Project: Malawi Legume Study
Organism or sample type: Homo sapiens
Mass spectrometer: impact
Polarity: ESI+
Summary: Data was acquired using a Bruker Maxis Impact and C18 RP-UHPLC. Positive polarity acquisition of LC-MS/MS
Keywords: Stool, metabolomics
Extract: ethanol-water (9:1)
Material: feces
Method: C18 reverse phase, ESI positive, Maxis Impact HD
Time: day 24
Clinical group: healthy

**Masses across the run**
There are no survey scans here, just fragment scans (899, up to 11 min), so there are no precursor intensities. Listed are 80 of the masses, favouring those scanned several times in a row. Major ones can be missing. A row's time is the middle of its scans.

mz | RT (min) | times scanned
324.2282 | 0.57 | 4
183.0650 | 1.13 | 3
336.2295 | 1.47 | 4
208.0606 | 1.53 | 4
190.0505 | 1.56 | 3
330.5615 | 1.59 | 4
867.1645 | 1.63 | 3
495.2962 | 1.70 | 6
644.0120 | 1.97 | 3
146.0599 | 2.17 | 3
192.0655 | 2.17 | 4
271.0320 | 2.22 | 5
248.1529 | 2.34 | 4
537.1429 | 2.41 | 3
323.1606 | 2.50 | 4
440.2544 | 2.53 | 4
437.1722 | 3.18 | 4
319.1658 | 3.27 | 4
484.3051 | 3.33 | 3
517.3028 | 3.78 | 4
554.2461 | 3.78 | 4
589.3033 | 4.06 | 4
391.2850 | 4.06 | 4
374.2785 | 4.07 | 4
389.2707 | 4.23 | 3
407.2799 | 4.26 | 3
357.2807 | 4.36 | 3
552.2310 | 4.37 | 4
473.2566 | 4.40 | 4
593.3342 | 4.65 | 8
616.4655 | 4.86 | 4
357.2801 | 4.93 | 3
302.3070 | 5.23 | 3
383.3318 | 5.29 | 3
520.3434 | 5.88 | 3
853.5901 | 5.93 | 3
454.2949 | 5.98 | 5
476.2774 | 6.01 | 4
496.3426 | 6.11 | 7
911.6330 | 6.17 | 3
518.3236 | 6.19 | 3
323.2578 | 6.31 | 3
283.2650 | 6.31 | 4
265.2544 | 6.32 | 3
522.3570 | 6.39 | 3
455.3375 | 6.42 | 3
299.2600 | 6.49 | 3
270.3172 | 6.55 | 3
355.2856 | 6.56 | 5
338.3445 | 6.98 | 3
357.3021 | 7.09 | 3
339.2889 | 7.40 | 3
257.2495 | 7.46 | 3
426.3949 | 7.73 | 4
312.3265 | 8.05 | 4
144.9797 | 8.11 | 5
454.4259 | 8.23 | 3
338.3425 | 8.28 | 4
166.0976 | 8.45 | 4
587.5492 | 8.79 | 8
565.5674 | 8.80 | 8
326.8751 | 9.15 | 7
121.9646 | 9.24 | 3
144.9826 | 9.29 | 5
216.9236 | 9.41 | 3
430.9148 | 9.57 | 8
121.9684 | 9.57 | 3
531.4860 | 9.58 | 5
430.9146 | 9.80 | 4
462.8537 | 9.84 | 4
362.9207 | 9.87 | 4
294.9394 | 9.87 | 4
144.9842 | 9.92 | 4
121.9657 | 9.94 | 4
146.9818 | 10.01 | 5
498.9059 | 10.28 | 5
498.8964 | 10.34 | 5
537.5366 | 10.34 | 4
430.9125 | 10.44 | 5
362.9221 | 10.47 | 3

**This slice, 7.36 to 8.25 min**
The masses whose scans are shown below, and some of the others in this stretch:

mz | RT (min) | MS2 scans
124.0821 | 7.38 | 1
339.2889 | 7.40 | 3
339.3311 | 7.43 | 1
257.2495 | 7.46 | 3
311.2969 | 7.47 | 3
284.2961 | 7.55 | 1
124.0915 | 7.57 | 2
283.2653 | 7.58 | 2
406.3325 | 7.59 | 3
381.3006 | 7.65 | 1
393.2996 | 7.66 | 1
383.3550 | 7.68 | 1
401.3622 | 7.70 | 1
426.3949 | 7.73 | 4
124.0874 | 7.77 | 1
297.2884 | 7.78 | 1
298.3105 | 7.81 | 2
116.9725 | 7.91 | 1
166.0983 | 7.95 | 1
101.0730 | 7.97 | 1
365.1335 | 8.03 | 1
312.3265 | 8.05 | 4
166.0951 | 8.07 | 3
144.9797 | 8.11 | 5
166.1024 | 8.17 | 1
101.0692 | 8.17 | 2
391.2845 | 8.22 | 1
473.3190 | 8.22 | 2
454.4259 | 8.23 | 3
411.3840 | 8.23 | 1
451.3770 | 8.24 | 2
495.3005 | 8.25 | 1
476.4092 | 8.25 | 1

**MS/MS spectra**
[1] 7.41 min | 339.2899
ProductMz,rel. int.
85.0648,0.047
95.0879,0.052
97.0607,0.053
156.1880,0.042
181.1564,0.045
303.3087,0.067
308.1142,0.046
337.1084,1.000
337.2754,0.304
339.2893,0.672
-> Tentative composition C21H39O3+. This scan alone may not settle the call.

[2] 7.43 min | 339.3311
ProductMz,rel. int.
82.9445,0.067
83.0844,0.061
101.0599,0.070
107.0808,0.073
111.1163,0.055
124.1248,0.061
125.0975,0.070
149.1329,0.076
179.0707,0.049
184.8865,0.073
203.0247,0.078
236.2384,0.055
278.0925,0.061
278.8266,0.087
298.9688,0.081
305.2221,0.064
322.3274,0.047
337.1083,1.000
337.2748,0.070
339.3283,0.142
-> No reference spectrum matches. No confident formula. Low-mass fragments fit 125.0975 C8H13O+, 111.1163 C8H15+, 107.0808 C3H11N2O2+.

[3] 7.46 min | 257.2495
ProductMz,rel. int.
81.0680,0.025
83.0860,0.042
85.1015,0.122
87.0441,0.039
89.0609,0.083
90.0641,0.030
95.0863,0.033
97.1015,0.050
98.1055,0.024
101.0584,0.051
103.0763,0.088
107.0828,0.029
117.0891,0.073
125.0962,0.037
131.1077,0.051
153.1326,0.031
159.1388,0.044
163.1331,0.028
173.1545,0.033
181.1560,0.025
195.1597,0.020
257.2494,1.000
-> Tentative composition C16H33O2+.
Peaks:
- m/z 257.2494 precursor
- m/z 173.1545 C10H21O2+ loss of C6H12
- m/z 159.1388 C9H19O2+ loss of C7H14
- m/z 131.1077 C7H15O2+
- m/z 125.0962 C8H13O+
- m/z 103.0763 C5H11O2+
- m/z 97.1015 C7H13+
- m/z 95.0863 C7H11+
- m/z 87.0441 C4H7O2+
- m/z 85.1015 C6H13+
- m/z 83.0860 C6H11+

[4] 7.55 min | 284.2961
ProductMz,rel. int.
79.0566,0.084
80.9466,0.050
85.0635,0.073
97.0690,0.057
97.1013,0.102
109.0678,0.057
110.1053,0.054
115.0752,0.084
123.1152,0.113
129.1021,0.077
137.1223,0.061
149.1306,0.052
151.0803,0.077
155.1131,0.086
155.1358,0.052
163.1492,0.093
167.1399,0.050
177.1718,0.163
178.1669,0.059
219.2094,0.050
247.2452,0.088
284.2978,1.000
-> Tentative composition C18H38NO+.

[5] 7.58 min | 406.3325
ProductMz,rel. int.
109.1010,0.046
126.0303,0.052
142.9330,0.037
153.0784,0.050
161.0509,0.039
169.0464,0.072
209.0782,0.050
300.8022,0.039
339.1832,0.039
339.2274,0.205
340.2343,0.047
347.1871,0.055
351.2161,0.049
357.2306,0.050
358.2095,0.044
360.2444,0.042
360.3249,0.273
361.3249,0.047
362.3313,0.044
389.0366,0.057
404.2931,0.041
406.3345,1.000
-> Tentative composition C25H44NO3+.

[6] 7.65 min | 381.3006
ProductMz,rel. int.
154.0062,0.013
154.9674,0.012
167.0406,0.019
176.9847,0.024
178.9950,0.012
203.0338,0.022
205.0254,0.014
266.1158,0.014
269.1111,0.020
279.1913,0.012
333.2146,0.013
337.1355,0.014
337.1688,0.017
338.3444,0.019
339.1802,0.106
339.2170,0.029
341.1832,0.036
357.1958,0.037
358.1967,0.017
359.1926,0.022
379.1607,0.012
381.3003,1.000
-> Tentative composition C23H41O4+. This scan alone may not settle the call.

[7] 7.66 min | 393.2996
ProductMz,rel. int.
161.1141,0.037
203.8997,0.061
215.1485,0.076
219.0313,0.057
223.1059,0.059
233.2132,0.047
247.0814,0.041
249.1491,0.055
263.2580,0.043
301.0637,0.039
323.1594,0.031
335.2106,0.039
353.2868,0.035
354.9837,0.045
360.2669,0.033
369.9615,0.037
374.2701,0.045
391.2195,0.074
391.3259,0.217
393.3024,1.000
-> Tentative composition C24H41O4+. This scan alone may not settle the call.

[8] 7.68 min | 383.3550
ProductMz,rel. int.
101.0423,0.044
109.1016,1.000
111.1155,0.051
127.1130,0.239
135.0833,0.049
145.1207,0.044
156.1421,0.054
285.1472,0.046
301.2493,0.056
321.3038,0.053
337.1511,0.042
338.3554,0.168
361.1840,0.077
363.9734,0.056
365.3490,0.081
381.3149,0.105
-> Tentative composition C24H47O3+. This scan alone may not settle the call.
Peaks:
- m/z 127.1130 C8H15O+
- m/z 109.1016 C8H13+

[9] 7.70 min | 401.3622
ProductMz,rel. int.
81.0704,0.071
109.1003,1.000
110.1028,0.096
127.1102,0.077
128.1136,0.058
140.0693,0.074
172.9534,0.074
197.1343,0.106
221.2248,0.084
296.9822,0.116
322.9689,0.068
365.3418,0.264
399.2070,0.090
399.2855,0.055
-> Tentative composition C24H49O4+. This ion alone may not settle the call.
Peaks:
- m/z 365.3418 C24H45O2+ loss of 2 H2O
- m/z 109.1003 C8H13+
- m/z 81.0704 C6H9+

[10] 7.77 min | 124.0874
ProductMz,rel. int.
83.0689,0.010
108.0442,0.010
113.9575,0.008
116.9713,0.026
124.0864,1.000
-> Composition C6H10N3+; not identified further. This scan alone may not settle the call.

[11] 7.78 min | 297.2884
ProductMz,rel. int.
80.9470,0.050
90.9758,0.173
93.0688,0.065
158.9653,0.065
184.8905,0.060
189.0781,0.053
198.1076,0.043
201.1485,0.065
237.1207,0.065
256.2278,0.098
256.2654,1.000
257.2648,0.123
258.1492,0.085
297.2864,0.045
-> Tentative composition C18H37N2O+. This scan alone may not settle the call.
Peaks:
- m/z 256.2654 C16H34NO+ loss of C2H3N

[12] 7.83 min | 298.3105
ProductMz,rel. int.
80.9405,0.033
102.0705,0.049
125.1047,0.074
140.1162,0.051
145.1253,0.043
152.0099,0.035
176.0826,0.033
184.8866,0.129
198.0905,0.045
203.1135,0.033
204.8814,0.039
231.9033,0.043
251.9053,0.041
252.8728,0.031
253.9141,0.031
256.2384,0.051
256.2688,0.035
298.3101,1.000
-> Tentative composition C19H40NO+.

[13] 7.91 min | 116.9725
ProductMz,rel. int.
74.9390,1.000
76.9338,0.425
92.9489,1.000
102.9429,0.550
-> Likely inorganic or metal-containing ion.

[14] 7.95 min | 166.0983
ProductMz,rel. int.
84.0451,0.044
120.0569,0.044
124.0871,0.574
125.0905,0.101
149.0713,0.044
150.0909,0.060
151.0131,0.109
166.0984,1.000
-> Likely formula C8H11N3O ([M+H]+, ion C8H12N3O+).
Peaks:
- m/z 166.0984 precursor
- m/z 149.0713 C8H9N2O+ loss of NH3
- m/z 124.0871 C6H10N3+ loss of C2H2O
- m/z 120.0569 C6H6N3+ loss of C2H6O
- m/z 84.0451 C4H6NO+ loss of C4H6N2
Chance of each structure for C8H11N3O [M+H]+:
- 6% N-(2,4-diaminophenyl)acetamide, CC(=O)Nc1ccc(N)cc1N
- 5% CC(=O)Nc1ccc(C)c(N)n1 (in silico)
- 4% CC(=O)Nc1nc(N)ccc1C (in silico)
- 4% CC(=O)Nc1cc(C)cc(N)n1 (in silico)
- 81% other

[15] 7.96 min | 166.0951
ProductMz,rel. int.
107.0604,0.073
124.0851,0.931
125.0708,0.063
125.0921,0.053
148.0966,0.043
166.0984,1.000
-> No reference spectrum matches. No confident formula. Mass differences fit C2H2O to 124.0851.

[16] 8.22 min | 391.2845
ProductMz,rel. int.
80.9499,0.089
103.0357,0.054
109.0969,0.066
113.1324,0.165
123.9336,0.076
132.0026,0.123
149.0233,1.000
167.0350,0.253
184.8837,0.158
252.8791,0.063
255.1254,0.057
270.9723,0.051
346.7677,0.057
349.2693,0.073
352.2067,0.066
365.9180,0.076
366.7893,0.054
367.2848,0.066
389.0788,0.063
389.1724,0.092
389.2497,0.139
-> Likely formula C24H38O4 ([M+H]+, ion C24H39O4+).
Peaks:
- m/z 167.0350 C8H7O4+
- m/z 149.0233 C8H5O3+
- m/z 113.1324 C8H17+
Chance of each structure for C24H38O4 [M+H]+:
- 6% 2-hexadecoxycarbonylbenzoic acid, CCCCCCCCCCCCCCCCOC(=O)c1ccccc1C(=O)O
- 4% Dioctyl Phthalate, CCCCCCCCOC(=O)c1ccccc1C(=O)OCCCCCCCC
- 90% other

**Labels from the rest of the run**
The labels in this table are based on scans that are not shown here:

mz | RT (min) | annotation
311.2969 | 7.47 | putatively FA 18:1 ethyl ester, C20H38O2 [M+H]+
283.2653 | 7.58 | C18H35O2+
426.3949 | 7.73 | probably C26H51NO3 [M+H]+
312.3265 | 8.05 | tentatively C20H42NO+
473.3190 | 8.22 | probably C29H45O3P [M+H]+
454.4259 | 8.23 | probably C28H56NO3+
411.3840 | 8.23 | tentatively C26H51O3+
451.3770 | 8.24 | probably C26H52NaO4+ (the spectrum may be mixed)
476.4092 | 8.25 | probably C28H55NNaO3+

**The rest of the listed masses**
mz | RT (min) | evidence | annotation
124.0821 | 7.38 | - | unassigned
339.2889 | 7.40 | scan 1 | tentatively C21H39O3+
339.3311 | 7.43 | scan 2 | unassigned
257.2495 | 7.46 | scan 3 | tentatively C16H33O2+
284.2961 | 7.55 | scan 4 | tentatively C18H38NO+
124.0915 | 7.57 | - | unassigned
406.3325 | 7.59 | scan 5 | tentatively C25H44NO3+
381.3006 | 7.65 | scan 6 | tentatively C23H41O4+
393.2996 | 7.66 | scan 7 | tentatively C24H41O4+
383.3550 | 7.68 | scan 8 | tentatively C24H47O3+
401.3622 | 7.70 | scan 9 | tentatively C24H49O4+
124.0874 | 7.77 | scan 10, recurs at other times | probably C6H10N3+ (perhaps background, or a peak's tail)
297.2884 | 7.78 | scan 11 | tentatively C18H37N2O+
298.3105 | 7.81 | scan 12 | tentatively C19H40NO+
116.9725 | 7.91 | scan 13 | probably an inorganic or metal-containing ion
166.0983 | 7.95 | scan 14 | probably C8H11N3O [M+H]+
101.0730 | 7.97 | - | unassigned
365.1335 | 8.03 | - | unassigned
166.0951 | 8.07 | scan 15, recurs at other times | unassigned (perhaps background, or a peak's tail)
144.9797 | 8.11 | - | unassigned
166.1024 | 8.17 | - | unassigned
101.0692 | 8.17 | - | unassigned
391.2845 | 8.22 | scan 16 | probably C24H38O4 [M+H]+
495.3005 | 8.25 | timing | probably [M+Na]+ of the molecule that gives 473.3190 (C29H45O3P)

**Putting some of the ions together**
- At 8.22 min, 2 masses probably come from one molecule, C29H45O3P: 473.3190 [M+H]+ and 495.3005 [M+Na]+.